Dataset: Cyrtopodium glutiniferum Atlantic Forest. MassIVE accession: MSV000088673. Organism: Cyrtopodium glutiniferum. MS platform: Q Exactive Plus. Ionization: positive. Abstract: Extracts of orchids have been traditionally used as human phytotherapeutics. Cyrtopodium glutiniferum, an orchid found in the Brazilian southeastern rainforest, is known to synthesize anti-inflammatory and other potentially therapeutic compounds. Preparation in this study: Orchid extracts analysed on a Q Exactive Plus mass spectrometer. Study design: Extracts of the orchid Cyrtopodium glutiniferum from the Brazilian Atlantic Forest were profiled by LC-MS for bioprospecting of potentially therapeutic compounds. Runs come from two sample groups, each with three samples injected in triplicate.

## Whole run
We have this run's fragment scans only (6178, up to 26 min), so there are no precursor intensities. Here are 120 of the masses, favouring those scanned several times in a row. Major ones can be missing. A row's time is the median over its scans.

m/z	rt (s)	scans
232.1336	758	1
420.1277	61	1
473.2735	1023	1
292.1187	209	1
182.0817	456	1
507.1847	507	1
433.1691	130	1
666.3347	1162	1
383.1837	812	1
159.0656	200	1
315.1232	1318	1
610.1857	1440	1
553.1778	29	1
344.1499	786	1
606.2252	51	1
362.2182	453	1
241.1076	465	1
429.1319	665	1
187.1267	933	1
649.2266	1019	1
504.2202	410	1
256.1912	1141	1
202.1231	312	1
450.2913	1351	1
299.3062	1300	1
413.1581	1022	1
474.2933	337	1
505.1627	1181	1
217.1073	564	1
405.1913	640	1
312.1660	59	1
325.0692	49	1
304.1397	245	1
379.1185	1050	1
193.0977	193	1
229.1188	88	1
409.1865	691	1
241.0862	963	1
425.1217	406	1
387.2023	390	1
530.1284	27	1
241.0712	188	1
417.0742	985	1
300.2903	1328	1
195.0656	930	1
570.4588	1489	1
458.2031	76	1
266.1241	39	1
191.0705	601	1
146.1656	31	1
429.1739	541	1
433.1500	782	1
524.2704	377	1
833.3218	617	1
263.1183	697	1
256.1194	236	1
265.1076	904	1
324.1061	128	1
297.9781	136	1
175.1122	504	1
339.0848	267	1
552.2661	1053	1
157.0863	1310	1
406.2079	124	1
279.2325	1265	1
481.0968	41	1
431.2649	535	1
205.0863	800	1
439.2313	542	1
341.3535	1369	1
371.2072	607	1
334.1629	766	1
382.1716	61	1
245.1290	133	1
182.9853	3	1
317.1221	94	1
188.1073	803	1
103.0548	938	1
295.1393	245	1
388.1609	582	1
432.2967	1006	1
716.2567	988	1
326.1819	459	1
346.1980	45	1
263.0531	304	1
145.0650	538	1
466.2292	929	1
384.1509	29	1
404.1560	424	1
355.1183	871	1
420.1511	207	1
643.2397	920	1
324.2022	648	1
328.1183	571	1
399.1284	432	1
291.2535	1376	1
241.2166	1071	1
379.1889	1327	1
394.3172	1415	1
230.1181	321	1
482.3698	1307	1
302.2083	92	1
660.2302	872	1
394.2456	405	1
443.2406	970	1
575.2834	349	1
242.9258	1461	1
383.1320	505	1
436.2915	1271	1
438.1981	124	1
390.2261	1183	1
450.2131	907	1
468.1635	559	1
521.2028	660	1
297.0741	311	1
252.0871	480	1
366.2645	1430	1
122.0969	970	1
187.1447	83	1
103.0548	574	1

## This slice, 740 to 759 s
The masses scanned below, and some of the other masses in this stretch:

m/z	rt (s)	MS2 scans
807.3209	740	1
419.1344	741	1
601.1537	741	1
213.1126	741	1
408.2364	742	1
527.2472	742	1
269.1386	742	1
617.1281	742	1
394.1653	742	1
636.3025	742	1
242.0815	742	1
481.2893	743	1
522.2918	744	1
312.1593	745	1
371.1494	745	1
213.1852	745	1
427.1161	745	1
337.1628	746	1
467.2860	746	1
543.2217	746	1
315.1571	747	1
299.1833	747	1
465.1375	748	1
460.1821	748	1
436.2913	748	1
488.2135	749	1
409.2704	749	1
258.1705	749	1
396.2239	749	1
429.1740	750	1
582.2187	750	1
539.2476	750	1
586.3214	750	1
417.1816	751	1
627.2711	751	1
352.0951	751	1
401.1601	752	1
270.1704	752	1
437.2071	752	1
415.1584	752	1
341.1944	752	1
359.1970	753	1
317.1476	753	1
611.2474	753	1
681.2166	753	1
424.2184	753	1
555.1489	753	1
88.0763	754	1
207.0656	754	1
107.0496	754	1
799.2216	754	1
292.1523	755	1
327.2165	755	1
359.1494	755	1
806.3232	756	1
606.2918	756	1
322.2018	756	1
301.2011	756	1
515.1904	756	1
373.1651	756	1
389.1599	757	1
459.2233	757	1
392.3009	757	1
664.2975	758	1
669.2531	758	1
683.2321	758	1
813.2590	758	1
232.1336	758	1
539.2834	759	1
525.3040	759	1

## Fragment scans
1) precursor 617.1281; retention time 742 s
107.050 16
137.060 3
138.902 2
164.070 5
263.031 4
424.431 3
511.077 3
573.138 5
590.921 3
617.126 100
Fragments with one fitting formula: 137.060 C8H9O2+, 107.050 C7H7O+. Formula: undetermined. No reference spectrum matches.

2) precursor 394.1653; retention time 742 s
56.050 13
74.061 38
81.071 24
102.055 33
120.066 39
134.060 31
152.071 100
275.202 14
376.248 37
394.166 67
Formula candidates: C23H24NO5+, score 0.50; C15H28N3O7S+, score 0.11. The first would be C23H23NO5 as [M+H]+. Assuming C23H24NO5+: fragments: 152.071 C8H10NO2+, 134.060 C8H8NO+, 120.066 C4H10NO3+, 102.055 C4H8NO2+, 81.071 C6H9+, 74.061 C3H8NO+, 56.050 C3H6N+. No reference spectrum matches.

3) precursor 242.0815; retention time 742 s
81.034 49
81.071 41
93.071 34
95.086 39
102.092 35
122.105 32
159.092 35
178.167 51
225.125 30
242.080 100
Fragments with one fitting formula: 102.092 C5H12NO+, 95.086 C7H11+, 93.071 C7H9+, 81.034 C5H5O+. Formula: undetermined. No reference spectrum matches.

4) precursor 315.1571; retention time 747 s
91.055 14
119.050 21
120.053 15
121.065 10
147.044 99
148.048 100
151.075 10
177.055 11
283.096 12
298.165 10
Best ion formula, uncertain: C17H24NaO4+. Estimated probability 0.56.
Peak assignments:
- m/z 91.055 C7H7+
- m/z 119.050 C8H7O+
- m/z 121.065 C8H9O+
- m/z 147.044 C9H7O2+
- m/z 151.075 C9H11O2+
- m/z 177.055 C10H9O3+

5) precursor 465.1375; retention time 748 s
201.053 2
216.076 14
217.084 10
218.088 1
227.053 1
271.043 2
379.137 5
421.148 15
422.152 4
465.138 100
Ion C20H26NaO11+, likely [M+Na]+ of C20H26O11; structure open. Estimated probability 0.94.
Chance of each structure for C20H26O11 [M+Na]+:
- CC=Cc1cc(OC)c(OC2OC(COC(=O)CC(=O)O)C(O)C(O)C2O)c(OC)c1 (in silico) 0.18
- none of these 0.82
Peak assignments:
- m/z 201.053 C10H10NaO3+
- m/z 216.076 C11H13NaO3+•
- m/z 217.084 C11H14NaO3+
- m/z 227.053 C8H12NaO6+
- m/z 271.043 C9H12NaO8+
- m/z 379.137 C17H24NaO8+
- m/z 465.138 C20H26NaO11+ precursor

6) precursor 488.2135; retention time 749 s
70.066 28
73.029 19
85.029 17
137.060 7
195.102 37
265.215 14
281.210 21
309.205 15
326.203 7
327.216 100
Fragments with one fitting formula: 85.029 C4H5O2+, 73.029 C3H5O2+, 70.066 C4H8N+. Formula: undetermined. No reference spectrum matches.

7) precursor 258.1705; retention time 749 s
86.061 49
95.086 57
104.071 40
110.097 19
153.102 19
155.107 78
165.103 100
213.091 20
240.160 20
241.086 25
Ion formula C13H24NO4+; adduct and structure open. Estimated probability 0.97.
Peak assignments:
- m/z 86.061 C4H8NO+
- m/z 95.086 C7H11+
- m/z 104.071 C4H10NO2+
- m/z 110.097 C7H12N+
- m/z 155.107 C9H15O2+

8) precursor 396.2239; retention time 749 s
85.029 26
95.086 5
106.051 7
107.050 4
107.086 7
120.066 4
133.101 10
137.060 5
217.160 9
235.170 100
Formula candidates: C17H34NO9+, score 0.73. The first would be C17H30O9 as [M+NH4]+. Assuming C17H34NO9+: assigned ions: 235.170 C15H23O2+, 217.160 C15H21O+, 137.060 C8H9O2+, 133.101 C10H13+, 107.086 C8H11+, 107.050 C7H7O+, 95.086 C7H11+, 85.029 C4H5O2+. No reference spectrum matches.

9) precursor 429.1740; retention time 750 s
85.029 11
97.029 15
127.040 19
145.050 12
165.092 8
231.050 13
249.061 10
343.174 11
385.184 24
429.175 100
Neutral losses: CO2 to 385.184, C3H2O3 to 343.174. Fragments with one fitting formula: 145.050 C6H9O4+, 127.040 C6H7O3+, 97.029 C5H5O2+, 85.029 C4H5O2+. Formula: undetermined. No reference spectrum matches.

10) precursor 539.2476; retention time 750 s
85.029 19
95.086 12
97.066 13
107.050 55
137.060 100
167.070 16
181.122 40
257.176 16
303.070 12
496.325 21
Ion C25H40NaO11+, likely [M+Na]+ of C25H40O11; structure open. This scan alone may not settle the call. Estimated probability 0.90.
Chance of each structure for C25H40O11 [M+Na]+:
- CC1=CC(=O)CC(C)(C)C1CCC(C)OC1OC(CO)C(O)C(OC(=O)CC(C)(O)CC(=O)O)C1O 0.10
- CC1=CC(=O)CC(C)(C)C1CCC(C)OC1OC(COC(=O)CC(C)(O)CC(=O)O)C(O)C(O)C1O (in silico) 0.04
- none of these 0.86
Peak assignments:
- m/z 85.029 C4H5O2+
- m/z 95.086 C7H11+
- m/z 97.066 C6H9O+
- m/z 107.050 C7H7O+
- m/z 137.060 C8H9O2+
- m/z 167.070 C9H11O3+
- m/z 181.122 C11H17O2+
- m/z 257.176 C14H25O4+
- m/z 303.070 C10H16NaO9+

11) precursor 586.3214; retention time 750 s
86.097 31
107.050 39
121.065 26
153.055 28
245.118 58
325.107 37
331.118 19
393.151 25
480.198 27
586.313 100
Fragments with one fitting formula: 121.065 C8H9O+, 107.050 C7H7O+, 86.097 C5H12N+. Formula: undetermined. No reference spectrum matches.

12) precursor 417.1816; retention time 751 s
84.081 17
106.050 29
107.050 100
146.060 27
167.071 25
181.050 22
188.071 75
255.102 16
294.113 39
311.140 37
Ion C25H25N2O4+, likely [M+H]+ of C25H24N2O4; structure open. This scan alone may not settle the call. Estimated probability 0.92.
Peak assignments:
- m/z 84.081 C5H10N+
- m/z 106.050 C3H8NO3+
- m/z 107.050 C7H7O+
- m/z 146.060 C9H8NO+
- m/z 167.071 C9H11O3+
- m/z 181.050 C9H9O4+
- m/z 188.071 C11H10NO2+
- m/z 294.113 C18H16NO3+
- m/z 311.140 C18H19N2O3+

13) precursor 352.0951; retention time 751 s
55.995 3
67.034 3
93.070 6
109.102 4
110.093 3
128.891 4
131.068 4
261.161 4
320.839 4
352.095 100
Best ion formula, uncertain: C18H19KNO4+. This ion alone may not settle the call.

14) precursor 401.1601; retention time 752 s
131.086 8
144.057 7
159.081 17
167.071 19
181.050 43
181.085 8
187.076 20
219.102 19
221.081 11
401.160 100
Ion C22H25O7+, likely [M+H]+ of C22H24O7; structure open. Estimated probability 0.81.
Peak assignments:
- m/z 131.086 C10H11+
- m/z 144.057 C10H8O+•
- m/z 159.081 C11H11O+
- m/z 167.071 C9H11O3+
- m/z 181.050 C9H9O4+
- m/z 187.076 C12H11O2+
- m/z 219.102 C13H15O3+
- m/z 221.081 C12H13O4+
- m/z 401.160 C22H25O7+ precursor

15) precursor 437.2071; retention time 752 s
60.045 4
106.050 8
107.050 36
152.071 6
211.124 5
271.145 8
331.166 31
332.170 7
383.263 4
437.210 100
Fragments with one fitting formula: 107.050 C7H7O+, 106.050 C3H8NO3+. Formula: undetermined. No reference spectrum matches.

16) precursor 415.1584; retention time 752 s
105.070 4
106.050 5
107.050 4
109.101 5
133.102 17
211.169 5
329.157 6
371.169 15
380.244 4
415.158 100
Ion C17H28NaO10+, likely [M+Na]+ of C17H28O10; structure open. This ion alone may not settle the call. Estimated probability 0.81.
Peak assignments:
- m/z 105.070 C8H9+
- m/z 107.050 C7H7O+
- m/z 109.101 C8H13+
- m/z 133.102 C10H13+
- m/z 371.169 C16H28NaO8+
- m/z 415.158 C17H28NaO10+ precursor

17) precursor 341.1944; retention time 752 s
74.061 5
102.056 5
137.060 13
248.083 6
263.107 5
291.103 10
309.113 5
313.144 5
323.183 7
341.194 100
Fragments with one fitting formula: 137.060 C8H9O2+, 102.056 C4H8NO2+, 74.061 C3H8NO+. Formula: undetermined. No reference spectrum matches.

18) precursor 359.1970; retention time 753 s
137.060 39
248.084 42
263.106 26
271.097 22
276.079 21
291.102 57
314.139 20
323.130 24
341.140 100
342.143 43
Formula: undetermined. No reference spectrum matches.

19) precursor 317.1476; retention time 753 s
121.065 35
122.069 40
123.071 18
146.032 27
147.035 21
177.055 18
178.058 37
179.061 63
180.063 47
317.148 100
Fragments with one fitting formula: 121.065 C8H9O+. Formula: undetermined. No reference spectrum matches.

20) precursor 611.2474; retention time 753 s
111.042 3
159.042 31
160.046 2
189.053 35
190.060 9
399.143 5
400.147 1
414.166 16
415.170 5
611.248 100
Tentatively COc1cc(CC(CO)C(CO)Cc2cc(OC)c(O)c(OC)c2)ccc1OC(CO)C(O)c1ccc(O)c(CO)c1 or a related isomer (C31H40O11, [M+Na]+). Estimated probability 0.50.
Peak assignments:
- m/z 111.042 C4H8NaO2+
- m/z 159.042 C8H8NaO2+
- m/z 189.053 C9H10NaO3+
- m/z 399.143 C20H24NaO7+
- m/z 414.166 C21H27NaO7+•
- m/z 611.248 C31H40NaO11+ precursor

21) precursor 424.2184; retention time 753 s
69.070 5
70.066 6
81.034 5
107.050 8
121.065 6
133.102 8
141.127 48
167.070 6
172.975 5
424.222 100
Ion C18H34NO10+, likely [M+NH4]+ of C18H30O10; structure open. This scan alone may not settle the call. Estimated probability 0.88.
Peak assignments:
- m/z 69.070 C5H9+
- m/z 81.034 C5H5O+
- m/z 107.050 C7H7O+
- m/z 121.065 C8H9O+
- m/z 133.102 C10H13+
- m/z 141.127 C9H17O+
- m/z 424.222 C18H34NO10+ precursor

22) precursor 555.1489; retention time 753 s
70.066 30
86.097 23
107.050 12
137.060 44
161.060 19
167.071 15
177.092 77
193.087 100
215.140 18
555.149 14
Fragments with one fitting formula: 137.060 C8H9O2+, 107.050 C7H7O+, 86.097 C5H12N+, 70.066 C4H8N+. Formula: undetermined. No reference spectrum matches.

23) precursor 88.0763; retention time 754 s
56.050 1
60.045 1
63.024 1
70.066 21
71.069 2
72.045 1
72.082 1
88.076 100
Neutral losses: H2O to 70.066. Fragments with one fitting formula: 72.045 C3H6NO+, 70.066 C4H8N+. Formula: undetermined. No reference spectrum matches.

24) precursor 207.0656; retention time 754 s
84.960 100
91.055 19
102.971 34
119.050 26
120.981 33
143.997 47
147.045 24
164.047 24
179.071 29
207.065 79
Ion formula C11H11O4+; adduct and structure open.

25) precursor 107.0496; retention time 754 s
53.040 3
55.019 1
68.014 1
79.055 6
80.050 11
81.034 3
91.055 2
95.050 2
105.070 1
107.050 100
Ion formula C7H7O+; adduct and structure open. Possibly formed in the source. Estimated probability 0.98.
Peak assignments:
- m/z 53.040 C4H5+
- m/z 55.019 C3H3O+
- m/z 79.055 C6H7+
- m/z 81.034 C5H5O+
- m/z 107.050 C7H7O+ precursor

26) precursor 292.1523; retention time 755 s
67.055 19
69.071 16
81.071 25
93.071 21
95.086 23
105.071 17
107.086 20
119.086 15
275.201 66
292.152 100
Ion C14H23NNaO4+, likely [M+Na]+ of C14H23NO4; structure open. This ion alone may not settle the call. Estimated probability 0.81.
Peak assignments:
- m/z 67.055 C5H7+
- m/z 69.071 C5H9+
- m/z 81.071 C6H9+
- m/z 93.071 C7H9+
- m/z 95.086 C7H11+
- m/z 105.071 C8H9+
- m/z 107.086 C8H11+
- m/z 119.086 C9H11+
- m/z 292.152 C14H23NNaO4+ precursor

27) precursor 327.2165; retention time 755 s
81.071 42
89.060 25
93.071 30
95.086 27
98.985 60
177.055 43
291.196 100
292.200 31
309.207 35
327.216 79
Neutral losses: H2O to 309.207, 2 H2O to 291.196. Fragments with one fitting formula: 95.086 C7H11+, 93.071 C7H9+, 89.060 C4H9O2+, 81.071 C6H9+. Formula: undetermined. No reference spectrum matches.

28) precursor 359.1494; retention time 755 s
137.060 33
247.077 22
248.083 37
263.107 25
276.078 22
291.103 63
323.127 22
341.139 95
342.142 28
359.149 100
Ion C20H23O6+, likely [M+H]+ of C20H22O6; structure open. This scan alone may not settle the call. Estimated probability 0.70.
Chance of each structure for C20H22O6 [M+H]+:
- pinoresinol, COc1cc(C2OCC3C(c4ccc(O)c(OC)c4)OCC23)ccc1O 0.08
- Dehydrodiconiferyl alcohol, COc1cc(C2Oc3c(OC)cc(C=CCO)cc3C2CO)ccc1O 0.08
- none of these 0.84
Peak assignments:
- m/z 137.060 C8H9O2+
- m/z 247.077 C17H11O2+
- m/z 263.107 C18H15O2+
- m/z 291.103 C19H15O3+
- m/z 341.139 C20H21O5+
- m/z 359.149 C20H23O6+ precursor

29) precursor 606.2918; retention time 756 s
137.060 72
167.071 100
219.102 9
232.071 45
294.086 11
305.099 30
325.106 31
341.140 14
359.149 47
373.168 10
Comes out with scan 20, and together they fit one molecule, C31H40O11, as [M+Na]+ there and [M+NH4]+ here. That would make the ion C31H44NO11+.
Peak assignments:
- m/z 137.060 C8H9O2+
- m/z 167.071 C9H11O3+
- m/z 219.102 C13H15O3+
- m/z 341.140 C20H21O5+

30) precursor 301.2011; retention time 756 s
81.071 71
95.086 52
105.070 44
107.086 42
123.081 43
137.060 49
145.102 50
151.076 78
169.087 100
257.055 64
Ion C16H29O5+, likely [M+H]+ of C16H28O5; structure open. Estimated probability 0.81.
Chance of each structure for C16H28O5 [M+H]+:
- CCCCCC(=O)CCC1C(O)CC(O)C1CCC(=O)O 0.10
- none of these 0.90
Peak assignments:
- m/z 81.071 C6H9+
- m/z 95.086 C7H11+
- m/z 105.070 C8H9+
- m/z 107.086 C8H11+
- m/z 123.081 C8H11O+
- m/z 137.060 C8H9O2+
- m/z 145.102 C11H13+
- m/z 151.076 C9H11O2+
- m/z 169.087 C9H13O3+

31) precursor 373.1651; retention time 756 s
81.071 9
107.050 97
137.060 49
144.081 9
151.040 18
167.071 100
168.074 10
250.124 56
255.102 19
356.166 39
Ion C21H25O6+, likely [M+H]+ of C21H24O6; structure open. Estimated probability 0.85.
Peak assignments:
- m/z 81.071 C6H9+
- m/z 107.050 C7H7O+
- m/z 137.060 C8H9O2+
- m/z 151.040 C8H7O3+
- m/z 167.071 C9H11O3+
- m/z 255.102 C16H15O3+

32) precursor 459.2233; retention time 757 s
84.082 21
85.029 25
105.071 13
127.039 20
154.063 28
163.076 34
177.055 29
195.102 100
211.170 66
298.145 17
Fragments with one fitting formula: 127.039 C6H7O3+, 105.071 C8H9+, 85.029 C4H5O2+, 84.082 C5H10N+. Formula: undetermined. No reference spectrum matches.

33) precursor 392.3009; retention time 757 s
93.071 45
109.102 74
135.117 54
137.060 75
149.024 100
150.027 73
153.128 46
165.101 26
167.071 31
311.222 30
Fragments with one fitting formula: 153.128 C10H17O+, 149.024 C8H5O3+, 135.117 C10H15+, 109.102 C8H13+, 93.071 C7H9+. Formula: undetermined. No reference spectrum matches.

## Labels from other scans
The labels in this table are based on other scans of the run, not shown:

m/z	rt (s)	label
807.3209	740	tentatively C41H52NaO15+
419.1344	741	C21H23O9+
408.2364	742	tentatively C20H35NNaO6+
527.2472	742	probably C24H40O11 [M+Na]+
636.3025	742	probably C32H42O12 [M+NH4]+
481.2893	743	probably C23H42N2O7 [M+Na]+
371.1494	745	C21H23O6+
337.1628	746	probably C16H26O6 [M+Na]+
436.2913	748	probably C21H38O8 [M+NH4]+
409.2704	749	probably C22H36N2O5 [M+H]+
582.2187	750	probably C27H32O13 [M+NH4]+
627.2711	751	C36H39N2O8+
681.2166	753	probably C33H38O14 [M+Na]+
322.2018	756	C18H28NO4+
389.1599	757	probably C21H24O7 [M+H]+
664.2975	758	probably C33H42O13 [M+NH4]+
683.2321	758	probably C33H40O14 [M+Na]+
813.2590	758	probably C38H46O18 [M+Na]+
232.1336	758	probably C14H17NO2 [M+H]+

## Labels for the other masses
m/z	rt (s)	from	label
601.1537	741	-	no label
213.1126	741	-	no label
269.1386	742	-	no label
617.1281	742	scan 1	no label
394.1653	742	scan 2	no label
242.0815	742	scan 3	no label
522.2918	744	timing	probably [M+NH4]+ of the molecule that gives 527.2472 (C24H40O11)
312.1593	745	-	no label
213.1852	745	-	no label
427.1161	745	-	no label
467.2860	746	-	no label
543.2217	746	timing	probably [M+K]+ of the molecule that gives 527.2472 (C24H40O11)
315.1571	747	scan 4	tentatively C17H24NaO4+
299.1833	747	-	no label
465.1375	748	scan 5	probably C20H26O11 [M+Na]+
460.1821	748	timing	probably [M+NH4]+ of the molecule that gives 465.1375 (C20H26O11)
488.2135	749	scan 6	no label
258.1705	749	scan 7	C13H24NO4+
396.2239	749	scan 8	no label
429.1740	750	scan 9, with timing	probably [M+Na]+ of the molecule that gives 424.2184 (C18H30O10)
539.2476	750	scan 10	probably C25H40O11 [M+Na]+
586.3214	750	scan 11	no label
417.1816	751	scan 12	probably C25H24N2O4 [M+H]+
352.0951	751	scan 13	tentatively C18H19KNO4+
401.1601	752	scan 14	probably C22H24O7 [M+H]+
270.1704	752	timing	probably [M+H]+ of the molecule that gives 292.1523 (C14H23NO4)
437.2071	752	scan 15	no label
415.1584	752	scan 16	probably C17H28O10 [M+Na]+
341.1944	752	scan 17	no label
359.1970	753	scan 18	no label
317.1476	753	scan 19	no label
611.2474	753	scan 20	tentatively COc1cc(CC(CO)C(CO)Cc2cc(OC)c(O)c(OC)c2)ccc1OC(CO)C(O)c1ccc(O)c(CO)c1 or an isomer, C31H40O11 [M+Na]+
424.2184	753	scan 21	probably C18H30O10 [M+NH4]+
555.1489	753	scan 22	no label
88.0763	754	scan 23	no label
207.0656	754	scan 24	probably C11H11O4+
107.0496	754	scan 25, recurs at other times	C7H7O+ (perhaps background, or a peak's tail)
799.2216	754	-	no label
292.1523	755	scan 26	probably C14H23NO4 [M+Na]+
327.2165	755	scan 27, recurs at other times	no label (perhaps background, or a peak's tail)
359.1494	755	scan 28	probably C20H22O6 [M+H]+
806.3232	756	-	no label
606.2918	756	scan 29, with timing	probably [M+NH4]+ of the molecule that gives 611.2474 (C31H40O11)
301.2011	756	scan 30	probably C16H28O5 [M+H]+
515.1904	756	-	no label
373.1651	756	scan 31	probably C21H24O6 [M+H]+
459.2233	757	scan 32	no label
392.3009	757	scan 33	no label
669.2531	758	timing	probably [M+Na]+ of the molecule that gives 664.2975 (C33H42O13)
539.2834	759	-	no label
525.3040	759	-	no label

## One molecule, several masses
- At 742 s, 3 masses probably come from one molecule, C24H40O11: 527.2472 [M+Na]+, 522.2918 [M+NH4]+ and 543.2217 [M+K]+.
- At 748 s, 2 masses probably come from one molecule, C20H26O11: 465.1375 [M+Na]+ and 460.1821 [M+NH4]+.
- At 753 s, 2 masses probably come from one molecule, tentatively COc1cc(CC(CO)C(CO)Cc2cc(OC)c(O)c(OC)c2)ccc1OC(CO)C(O)c1ccc(O)c(CO)c1 or an isomer (C31H40O11): 611.2474 [M+Na]+ and 606.2918 [M+NH4]+.
- At 753 s, 2 masses probably come from one molecule, C18H30O10: 424.2184 [M+NH4]+ and 429.1740 [M+Na]+.
- At 755 s, 2 masses probably come from one molecule, C14H23NO4: 292.1523 [M+Na]+ and 270.1704 [M+H]+.
- At 758 s, 2 masses probably come from one molecule, C33H42O13: 664.2975 [M+NH4]+ and 669.2531 [M+Na]+.